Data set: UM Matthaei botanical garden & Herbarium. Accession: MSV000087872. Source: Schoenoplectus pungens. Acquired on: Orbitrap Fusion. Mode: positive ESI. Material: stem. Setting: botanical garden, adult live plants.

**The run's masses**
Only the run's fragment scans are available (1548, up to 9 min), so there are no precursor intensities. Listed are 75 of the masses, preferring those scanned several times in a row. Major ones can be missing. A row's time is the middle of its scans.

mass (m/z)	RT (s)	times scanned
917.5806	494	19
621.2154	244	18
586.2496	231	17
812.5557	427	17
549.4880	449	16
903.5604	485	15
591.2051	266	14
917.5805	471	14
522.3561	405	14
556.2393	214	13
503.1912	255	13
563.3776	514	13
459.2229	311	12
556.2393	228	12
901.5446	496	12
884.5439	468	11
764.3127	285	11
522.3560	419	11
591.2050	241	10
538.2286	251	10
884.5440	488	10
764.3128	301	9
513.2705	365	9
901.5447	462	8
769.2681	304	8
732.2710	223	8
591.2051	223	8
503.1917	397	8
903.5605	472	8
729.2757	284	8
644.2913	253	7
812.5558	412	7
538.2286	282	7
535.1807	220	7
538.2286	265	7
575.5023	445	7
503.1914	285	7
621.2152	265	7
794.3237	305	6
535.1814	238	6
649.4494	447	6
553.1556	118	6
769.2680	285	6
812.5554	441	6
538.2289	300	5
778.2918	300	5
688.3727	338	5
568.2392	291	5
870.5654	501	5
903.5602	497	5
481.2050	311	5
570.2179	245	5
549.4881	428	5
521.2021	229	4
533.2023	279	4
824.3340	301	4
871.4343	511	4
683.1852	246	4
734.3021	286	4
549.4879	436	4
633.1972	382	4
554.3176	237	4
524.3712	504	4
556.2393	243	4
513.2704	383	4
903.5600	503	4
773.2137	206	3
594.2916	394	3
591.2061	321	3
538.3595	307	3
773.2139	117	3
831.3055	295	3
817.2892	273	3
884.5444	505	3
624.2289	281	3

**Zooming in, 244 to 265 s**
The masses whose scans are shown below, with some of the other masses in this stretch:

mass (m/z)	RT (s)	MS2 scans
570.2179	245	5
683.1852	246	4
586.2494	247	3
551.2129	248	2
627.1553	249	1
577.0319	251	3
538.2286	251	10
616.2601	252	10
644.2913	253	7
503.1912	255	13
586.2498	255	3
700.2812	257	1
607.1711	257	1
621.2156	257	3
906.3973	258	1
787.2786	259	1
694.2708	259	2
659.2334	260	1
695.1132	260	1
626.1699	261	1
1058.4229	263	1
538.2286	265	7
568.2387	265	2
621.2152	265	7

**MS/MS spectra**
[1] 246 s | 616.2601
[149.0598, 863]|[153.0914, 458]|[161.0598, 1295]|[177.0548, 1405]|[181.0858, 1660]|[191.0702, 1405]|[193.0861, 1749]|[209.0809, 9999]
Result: Tentatively COc1cc(C=CCO)cc(OC)c1OC(CO)C(O)c1cc(OC)c(OC2OC(CO)C(O)C(O)C2O)c(OC)c1 or a related isomer (C28H38O14, [M+NH4]+).
Chance of each structure for C28H38O14 [M+NH4]+:
  COc1cc(C=CCO)cc(OC)c1OC(CO)C(O)c1cc(OC)c(OC2OC(CO)C(O)C(O)C2O)c(OC)c1, p=0.11
  COc1cc(C(O)C(COC2OC(CO)C(O)C(O)C2O)Oc2c(OC)cc(C=CCO)cc2OC)cc(OC)c1O, p=0.09
  COc1cc(C(O)C(CO)Oc2c(OC)cc(C=CCOC3OC(CO)C(O)C(O)C3O)cc2OC)cc(OC)c1O, p=0.04
  COc1cc(C(O)C(COC2C(O)OC(CO)C(O)C2O)Oc2c(OC)cc(C=CCO)cc2OC)cc(OC)c1O, p=0.03
  something else, p=0.73
Fragment ions:
  m/z 209.0809 C11H13O4+
  m/z 193.0861 C11H13O3+
  m/z 191.0702 C11H11O3+
  m/z 181.0858 C10H13O3+
  m/z 177.0548 C10H9O3+
  m/z 161.0598 C10H9O2+
  m/z 153.0914 C9H13O2+
  m/z 149.0598 C9H9O2+

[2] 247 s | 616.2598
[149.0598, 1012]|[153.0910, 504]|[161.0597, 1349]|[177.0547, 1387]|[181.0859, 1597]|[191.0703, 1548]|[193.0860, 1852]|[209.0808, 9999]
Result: Tentatively COc1cc(C=CCO)cc(OC)c1OC(CO)C(O)c1cc(OC)c(OC2OC(CO)C(O)C(O)C2O)c(OC)c1 or a related isomer (C28H38O14, [M+NH4]+). Likely class: Lignan glycosides.
Chance of each structure for C28H38O14 [M+NH4]+:
  COc1cc(C=CCO)cc(OC)c1OC(CO)C(O)c1cc(OC)c(OC2OC(CO)C(O)C(O)C2O)c(OC)c1, p=0.11
  COc1cc(C(O)C(COC2OC(CO)C(O)C(O)C2O)Oc2c(OC)cc(C=CCO)cc2OC)cc(OC)c1O, p=0.09
  COc1cc(C(O)C(CO)Oc2c(OC)cc(C=CCOC3OC(CO)C(O)C(O)C3O)cc2OC)cc(OC)c1O, p=0.04
  COc1cc(C(O)C(COC2C(O)OC(CO)C(O)C2O)Oc2c(OC)cc(C=CCO)cc2OC)cc(OC)c1O, p=0.03
  something else, p=0.73
Fragment ions:
  m/z 209.0808 C11H13O4+
  m/z 193.0860 C11H13O3+
  m/z 191.0703 C11H11O3+
  m/z 181.0859 C10H13O3+
  m/z 177.0547 C10H9O3+
  m/z 161.0597 C10H9O2+
  m/z 153.0910 C9H13O2+
  m/z 149.0598 C9H9O2+

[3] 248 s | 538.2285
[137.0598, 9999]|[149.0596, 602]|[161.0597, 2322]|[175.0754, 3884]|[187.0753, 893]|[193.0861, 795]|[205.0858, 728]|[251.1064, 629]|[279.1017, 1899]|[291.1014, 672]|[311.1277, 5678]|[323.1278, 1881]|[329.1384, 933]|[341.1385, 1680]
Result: Tentatively COc1cc(C2Oc3c(OC)cc(C=CCO)cc3C2COC2OC(CO)C(O)C(O)C2O)ccc1O or a related isomer (C26H32O11, [M+NH4]+).
Fragment ions:
  m/z 341.1385 C20H21O5+
  m/z 329.1384 C19H21O5+
  m/z 311.1277 C19H19O4+
  m/z 291.1014 C19H15O3+
  m/z 279.1017 C18H15O3+
  m/z 251.1064 C17H15O2+
  m/z 205.0858 C12H13O3+
  m/z 193.0861 C11H13O3+
  m/z 187.0753 C12H11O2+
  m/z 175.0754 C11H11O2+
  m/z 161.0597 C10H9O2+
  m/z 149.0596 C9H9O2+
  m/z 137.0598 C8H9O2+

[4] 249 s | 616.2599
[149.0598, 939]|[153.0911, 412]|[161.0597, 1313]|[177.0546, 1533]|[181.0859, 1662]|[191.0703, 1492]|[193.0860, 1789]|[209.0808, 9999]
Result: Tentatively COc1cc(C=CCO)cc(OC)c1OC(CO)C(O)c1cc(OC)c(OC2OC(CO)C(O)C(O)C2O)c(OC)c1 or a related isomer (C28H38O14, [M+NH4]+).
Chance of each structure for C28H38O14 [M+NH4]+:
  COc1cc(C=CCO)cc(OC)c1OC(CO)C(O)c1cc(OC)c(OC2OC(CO)C(O)C(O)C2O)c(OC)c1, p=0.11
  COc1cc(C(O)C(COC2OC(CO)C(O)C(O)C2O)Oc2c(OC)cc(C=CCO)cc2OC)cc(OC)c1O, p=0.09
  COc1cc(C(O)C(CO)Oc2c(OC)cc(C=CCOC3OC(CO)C(O)C(O)C3O)cc2OC)cc(OC)c1O, p=0.04
  COc1cc(C(O)C(COC2C(O)OC(CO)C(O)C2O)Oc2c(OC)cc(C=CCO)cc2OC)cc(OC)c1O, p=0.03
  something else, p=0.73
Fragment ions:
  m/z 209.0808 C11H13O4+
  m/z 193.0860 C11H13O3+
  m/z 191.0703 C11H11O3+
  m/z 181.0859 C10H13O3+
  m/z 177.0546 C10H9O3+
  m/z 161.0597 C10H9O2+
  m/z 153.0911 C9H13O2+
  m/z 149.0598 C9H9O2+

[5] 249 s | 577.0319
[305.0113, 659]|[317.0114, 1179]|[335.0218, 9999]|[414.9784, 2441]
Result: Tentative composition C21H21O15S2+.

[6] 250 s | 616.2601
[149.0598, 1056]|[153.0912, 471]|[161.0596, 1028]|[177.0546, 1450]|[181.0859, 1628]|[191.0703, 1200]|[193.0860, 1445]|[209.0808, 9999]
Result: Tentatively COc1cc(C=CCO)cc(OC)c1OC(CO)C(O)c1cc(OC)c(OC2OC(CO)C(O)C(O)C2O)c(OC)c1 or a related isomer (C28H38O14, [M+NH4]+).
Chance of each structure for C28H38O14 [M+NH4]+:
  COc1cc(C=CCO)cc(OC)c1OC(CO)C(O)c1cc(OC)c(OC2OC(CO)C(O)C(O)C2O)c(OC)c1, p=0.11
  COc1cc(C(O)C(COC2OC(CO)C(O)C(O)C2O)Oc2c(OC)cc(C=CCO)cc2OC)cc(OC)c1O, p=0.09
  COc1cc(C(O)C(CO)Oc2c(OC)cc(C=CCOC3OC(CO)C(O)C(O)C3O)cc2OC)cc(OC)c1O, p=0.04
  COc1cc(C(O)C(COC2C(O)OC(CO)C(O)C2O)Oc2c(OC)cc(C=CCO)cc2OC)cc(OC)c1O, p=0.03
  something else, p=0.73
Fragment ions:
  m/z 209.0808 C11H13O4+
  m/z 193.0860 C11H13O3+
  m/z 191.0703 C11H11O3+
  m/z 181.0859 C10H13O3+
  m/z 177.0546 C10H9O3+
  m/z 161.0596 C10H9O2+
  m/z 153.0912 C9H13O2+
  m/z 149.0598 C9H9O2+

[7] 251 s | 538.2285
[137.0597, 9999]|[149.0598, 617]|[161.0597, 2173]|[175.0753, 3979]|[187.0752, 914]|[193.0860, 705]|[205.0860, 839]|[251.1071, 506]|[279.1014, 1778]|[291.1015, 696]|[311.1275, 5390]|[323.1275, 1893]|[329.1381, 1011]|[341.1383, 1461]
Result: Tentatively COc1cc(C2Oc3c(OC)cc(C=CCO)cc3C2COC2OC(CO)C(O)C(O)C2O)ccc1O or a related isomer (C26H32O11, [M+NH4]+).
Fragment ions:
  m/z 341.1383 C20H21O5+
  m/z 329.1381 C19H21O5+
  m/z 311.1275 C19H19O4+
  m/z 291.1015 C19H15O3+
  m/z 279.1014 C18H15O3+
  m/z 251.1071 C17H15O2+
  m/z 205.0860 C12H13O3+
  m/z 193.0860 C11H13O3+
  m/z 187.0752 C12H11O2+
  m/z 175.0753 C11H11O2+
  m/z 161.0597 C10H9O2+
  m/z 149.0598 C9H9O2+
  m/z 137.0597 C8H9O2+

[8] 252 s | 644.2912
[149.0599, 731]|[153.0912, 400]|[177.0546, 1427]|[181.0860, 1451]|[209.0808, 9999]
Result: C30H46NO14+; most likely C30H42O14 as [M+NH4]+. No structure assigned.
Fragment ions:
  m/z 209.0808 C11H13O4+
  m/z 181.0860 C10H13O3+
  m/z 177.0546 C10H9O3+
  m/z 153.0912 C9H13O2+
  m/z 149.0599 C9H9O2+

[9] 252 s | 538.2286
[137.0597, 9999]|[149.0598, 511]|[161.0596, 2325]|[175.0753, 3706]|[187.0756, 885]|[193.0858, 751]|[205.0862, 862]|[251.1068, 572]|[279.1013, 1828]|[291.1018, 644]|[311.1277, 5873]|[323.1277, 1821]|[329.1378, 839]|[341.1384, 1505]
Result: Dehydrodiconiferyl alcohol 4-O-beta-D-glucopyranoside, C26H32O11, [M+NH4]+, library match (level 2). SMILES COc1cc(C2Oc3c(OC)cc(C=CCO)cc3C2CO)ccc1OC1OC(CO)C(O)C(O)C1O A positional isomer or stereoisomer could give the same spectrum.
Fragment ions:
  m/z 341.1384 C20H21O5+
  m/z 311.1277 C19H19O4+
  m/z 291.1018 C19H15O3+
  m/z 279.1013 C18H15O3+
  m/z 251.1068 C17H15O2+
  m/z 205.0862 C12H13O3+
  m/z 193.0858 C11H13O3+
  m/z 187.0756 C12H11O2+
  m/z 175.0753 C11H11O2+
  m/z 161.0596 C10H9O2+
  m/z 149.0598 C9H9O2+
  m/z 137.0597 C8H9O2+

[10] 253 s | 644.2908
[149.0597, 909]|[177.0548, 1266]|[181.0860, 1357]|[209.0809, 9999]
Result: C30H46NO14+; most likely C30H42O14 as [M+NH4]+. No structure assigned.
Fragment ions:
  m/z 209.0809 C11H13O4+
  m/z 181.0860 C10H13O3+
  m/z 177.0548 C10H9O3+
  m/z 149.0597 C9H9O2+

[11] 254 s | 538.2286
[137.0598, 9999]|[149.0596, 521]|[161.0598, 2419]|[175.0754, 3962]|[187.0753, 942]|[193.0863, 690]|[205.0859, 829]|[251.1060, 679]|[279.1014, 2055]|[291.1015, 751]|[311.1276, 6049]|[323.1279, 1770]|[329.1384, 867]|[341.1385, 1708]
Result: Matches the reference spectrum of Dehydrodiconiferyl alcohol 4-O-beta-D-glucopyranoside. Formula C26H32O11, ion [M+NH4]+, structure COc1cc(C2Oc3c(OC)cc(C=CCO)cc3C2CO)ccc1OC1OC(CO)C(O)C(O)C1O. Stereochemistry is not determined.
Fragment ions:
  m/z 341.1385 C20H21O5+
  m/z 329.1384 C19H21O5+
  m/z 311.1276 C19H19O4+
  m/z 291.1015 C19H15O3+
  m/z 279.1014 C18H15O3+
  m/z 205.0859 C12H13O3+
  m/z 193.0863 C11H13O3+
  m/z 187.0753 C12H11O2+
  m/z 175.0754 C11H11O2+
  m/z 161.0598 C10H9O2+
  m/z 149.0596 C9H9O2+
  m/z 137.0598 C8H9O2+

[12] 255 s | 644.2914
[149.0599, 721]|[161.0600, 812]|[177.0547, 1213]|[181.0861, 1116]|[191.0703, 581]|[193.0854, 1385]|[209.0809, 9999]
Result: C30H46NO14+; most likely C30H42O14 as [M+NH4]+. No structure assigned.
Fragment ions:
  m/z 209.0809 C11H13O4+
  m/z 191.0703 C11H11O3+
  m/z 181.0861 C10H13O3+
  m/z 177.0547 C10H9O3+
  m/z 161.0600 C10H9O2+
  m/z 149.0599 C9H9O2+

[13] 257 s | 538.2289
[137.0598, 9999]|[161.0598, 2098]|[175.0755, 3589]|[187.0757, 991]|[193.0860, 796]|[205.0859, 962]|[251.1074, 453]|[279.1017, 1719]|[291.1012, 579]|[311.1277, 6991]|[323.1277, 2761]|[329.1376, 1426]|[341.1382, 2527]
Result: Level 3: C26H32O11 | [M+NH4]+ | Dehydrodiconiferyl alcohol 4-O-beta-D-glucopyranoside or isomer | c1(C=CCO)cc(OC)c2c(c1)C(CO)C(c1ccc(OC3OC(CO)C(O)C(O)C3O)c(OC)c1)O2.
Fragment ions:
  m/z 341.1382 C20H21O5+
  m/z 311.1277 C19H19O4+
  m/z 279.1017 C18H15O3+
  m/z 251.1074 C17H15O2+
  m/z 205.0859 C12H13O3+
  m/z 193.0860 C11H13O3+
  m/z 187.0757 C12H11O2+
  m/z 175.0755 C11H11O2+
  m/z 161.0598 C10H9O2+
  m/z 137.0598 C8H9O2+

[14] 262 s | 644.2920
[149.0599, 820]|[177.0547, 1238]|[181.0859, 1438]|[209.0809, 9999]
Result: C30H46NO14+; most likely C30H42O14 as [M+NH4]+. No structure assigned.
Fragment ions:
  m/z 209.0809 C11H13O4+
  m/z 181.0859 C10H13O3+
  m/z 177.0547 C10H9O3+
  m/z 149.0599 C9H9O2+

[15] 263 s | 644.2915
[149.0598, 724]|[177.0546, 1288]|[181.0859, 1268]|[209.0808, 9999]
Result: C30H46NO14+; most likely C30H42O14 as [M+NH4]+. No structure assigned.
Fragment ions:
  m/z 209.0808 C11H13O4+
  m/z 181.0859 C10H13O3+
  m/z 177.0546 C10H9O3+
  m/z 149.0598 C9H9O2+

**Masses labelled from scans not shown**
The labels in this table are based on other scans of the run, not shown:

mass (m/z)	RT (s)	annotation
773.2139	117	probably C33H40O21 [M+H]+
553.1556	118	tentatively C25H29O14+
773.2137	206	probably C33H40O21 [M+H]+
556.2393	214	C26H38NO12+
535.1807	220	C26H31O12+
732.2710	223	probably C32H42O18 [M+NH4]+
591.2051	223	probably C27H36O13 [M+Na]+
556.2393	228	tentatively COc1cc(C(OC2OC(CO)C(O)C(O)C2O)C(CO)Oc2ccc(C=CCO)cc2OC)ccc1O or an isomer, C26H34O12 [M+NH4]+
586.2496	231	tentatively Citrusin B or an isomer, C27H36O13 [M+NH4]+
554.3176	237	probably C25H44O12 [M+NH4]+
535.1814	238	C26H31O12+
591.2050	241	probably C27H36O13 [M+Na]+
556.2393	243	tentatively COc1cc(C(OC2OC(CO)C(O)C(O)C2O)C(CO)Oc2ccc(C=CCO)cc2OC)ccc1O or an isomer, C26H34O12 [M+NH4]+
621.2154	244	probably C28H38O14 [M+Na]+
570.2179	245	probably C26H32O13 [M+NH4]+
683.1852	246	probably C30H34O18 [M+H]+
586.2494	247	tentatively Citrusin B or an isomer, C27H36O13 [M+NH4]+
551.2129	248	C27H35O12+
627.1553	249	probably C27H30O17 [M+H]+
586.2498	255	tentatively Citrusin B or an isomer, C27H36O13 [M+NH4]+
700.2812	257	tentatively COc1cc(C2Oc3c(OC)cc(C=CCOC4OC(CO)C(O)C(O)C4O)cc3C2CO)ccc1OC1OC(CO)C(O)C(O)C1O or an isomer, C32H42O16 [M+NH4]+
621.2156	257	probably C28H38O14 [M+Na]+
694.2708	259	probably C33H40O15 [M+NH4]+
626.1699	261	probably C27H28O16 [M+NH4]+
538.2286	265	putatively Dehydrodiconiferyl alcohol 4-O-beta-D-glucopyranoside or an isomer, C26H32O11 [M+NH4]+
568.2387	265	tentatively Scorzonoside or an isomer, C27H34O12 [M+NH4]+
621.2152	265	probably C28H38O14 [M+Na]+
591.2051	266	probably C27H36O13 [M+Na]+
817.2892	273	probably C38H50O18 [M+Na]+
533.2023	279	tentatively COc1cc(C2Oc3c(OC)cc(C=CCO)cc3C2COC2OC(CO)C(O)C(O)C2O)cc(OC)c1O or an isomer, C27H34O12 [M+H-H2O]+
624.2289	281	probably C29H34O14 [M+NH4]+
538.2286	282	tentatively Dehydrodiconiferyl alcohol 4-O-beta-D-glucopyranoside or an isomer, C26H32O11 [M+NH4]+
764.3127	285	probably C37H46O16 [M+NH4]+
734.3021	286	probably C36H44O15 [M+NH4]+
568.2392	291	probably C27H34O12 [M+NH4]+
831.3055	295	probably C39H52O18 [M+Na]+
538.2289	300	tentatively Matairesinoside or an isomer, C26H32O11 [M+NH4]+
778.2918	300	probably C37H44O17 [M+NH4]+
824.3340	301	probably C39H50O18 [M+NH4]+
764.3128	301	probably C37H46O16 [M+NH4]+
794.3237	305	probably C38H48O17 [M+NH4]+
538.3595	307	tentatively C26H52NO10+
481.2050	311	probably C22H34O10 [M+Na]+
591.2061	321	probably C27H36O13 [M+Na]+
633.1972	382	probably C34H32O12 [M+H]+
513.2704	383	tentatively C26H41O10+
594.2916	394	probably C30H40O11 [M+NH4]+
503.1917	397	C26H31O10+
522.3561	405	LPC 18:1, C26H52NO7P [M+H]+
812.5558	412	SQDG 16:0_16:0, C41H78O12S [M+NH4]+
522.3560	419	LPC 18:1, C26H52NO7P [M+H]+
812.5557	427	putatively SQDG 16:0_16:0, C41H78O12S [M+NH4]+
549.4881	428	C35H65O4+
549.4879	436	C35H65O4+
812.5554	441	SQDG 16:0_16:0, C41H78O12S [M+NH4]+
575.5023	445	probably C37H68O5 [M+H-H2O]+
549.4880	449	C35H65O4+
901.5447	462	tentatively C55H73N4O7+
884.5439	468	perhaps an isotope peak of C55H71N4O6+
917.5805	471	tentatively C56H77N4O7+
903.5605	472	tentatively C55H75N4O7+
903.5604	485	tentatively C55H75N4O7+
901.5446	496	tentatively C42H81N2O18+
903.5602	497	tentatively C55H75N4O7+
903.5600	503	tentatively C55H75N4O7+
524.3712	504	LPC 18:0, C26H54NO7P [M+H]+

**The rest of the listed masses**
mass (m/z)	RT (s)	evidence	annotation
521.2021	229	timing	probably [M+H-H2O]+ of the molecule that gives 556.2393 (C26H34O12)
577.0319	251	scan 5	tentatively C21H21O15S2+
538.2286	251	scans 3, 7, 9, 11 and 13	putatively Dehydrodiconiferyl alcohol 4-O-beta-D-glucopyranoside or an isomer, C26H32O11 [M+NH4]+
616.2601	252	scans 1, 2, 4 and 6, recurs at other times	tentatively COc1cc(C=CCO)cc(OC)c1OC(CO)C(O)c1cc(OC)c(OC2OC(CO)C(O)C(O)C2O)c(OC)c1 or an isomer, C28H38O14 [M+NH4]+ (perhaps background, or a peak's tail)
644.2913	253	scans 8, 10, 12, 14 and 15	probably C30H42O14 [M+NH4]+
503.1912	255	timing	probably [M+H-H2O]+ of the molecule that gives 538.2286 (C26H32O11)
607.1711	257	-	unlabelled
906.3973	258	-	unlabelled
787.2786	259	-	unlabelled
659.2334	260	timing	probably [M+H-H2O]+ of the molecule that gives 694.2708 (C33H40O15)
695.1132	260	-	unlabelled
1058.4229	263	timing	probably [2M+NH4]+ of the molecule that gives 538.2286 (C26H32O11)
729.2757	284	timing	probably [M+H-H2O]+ of the molecule that gives 764.3127 (C37H46O16)
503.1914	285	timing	probably [M+H-H2O]+ of the molecule that gives 538.2286 (C26H32O11)
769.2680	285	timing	probably [M+Na]+ of the molecule that gives 764.3127 (C37H46O16)
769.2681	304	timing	probably [M+Na]+ of the molecule that gives 764.3128 (C37H46O16)
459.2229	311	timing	probably [M+H]+ of the molecule that gives 481.2050 (C22H34O10)
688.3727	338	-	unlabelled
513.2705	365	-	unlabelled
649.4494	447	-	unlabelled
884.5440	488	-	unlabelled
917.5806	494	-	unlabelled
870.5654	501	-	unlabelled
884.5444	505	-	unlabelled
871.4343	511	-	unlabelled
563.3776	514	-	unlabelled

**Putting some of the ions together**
- At 228 s, 2 masses probably come from one molecule, tentatively COc1cc(C(OC2OC(CO)C(O)C(O)C2O)C(CO)Oc2ccc(C=CCO)cc2OC)ccc1O or an isomer (C26H34O12): 556.2393 [M+NH4]+ and 521.2021 [M+H-H2O]+.
- At 251 s, 2 masses probably come from one molecule, putatively Dehydrodiconiferyl alcohol 4-O-beta-D-glucopyranoside or an isomer (C26H32O11): 538.2286 [M+NH4]+ and 503.1912 [M+H-H2O]+.
- At 259 s, 2 masses probably come from one molecule, C33H40O15: 694.2708 [M+NH4]+ and 659.2334 [M+H-H2O]+.
- At 265 s, 2 masses probably come from one molecule, putatively Dehydrodiconiferyl alcohol 4-O-beta-D-glucopyranoside or an isomer (C26H32O11): 538.2286 [M+NH4]+ and 1058.4229 [2M+NH4]+.
- At 282 s, 2 masses probably come from one molecule, tentatively Dehydrodiconiferyl alcohol 4-O-beta-D-glucopyranoside or an isomer (C26H32O11): 538.2286 [M+NH4]+ and 503.1914 [M+H-H2O]+.
- At 285 s, 3 masses probably come from one molecule, C37H46O16: 764.3127 [M+NH4]+, 769.2680 [M+Na]+ and 729.2757 [M+H-H2O]+.
- At 301 s, 2 masses probably come from one molecule, C37H46O16: 764.3128 [M+NH4]+ and 769.2681 [M+Na]+.
- At 311 s, 2 masses probably come from one molecule, C22H34O10: 481.2050 [M+Na]+ and 459.2229 [M+H]+.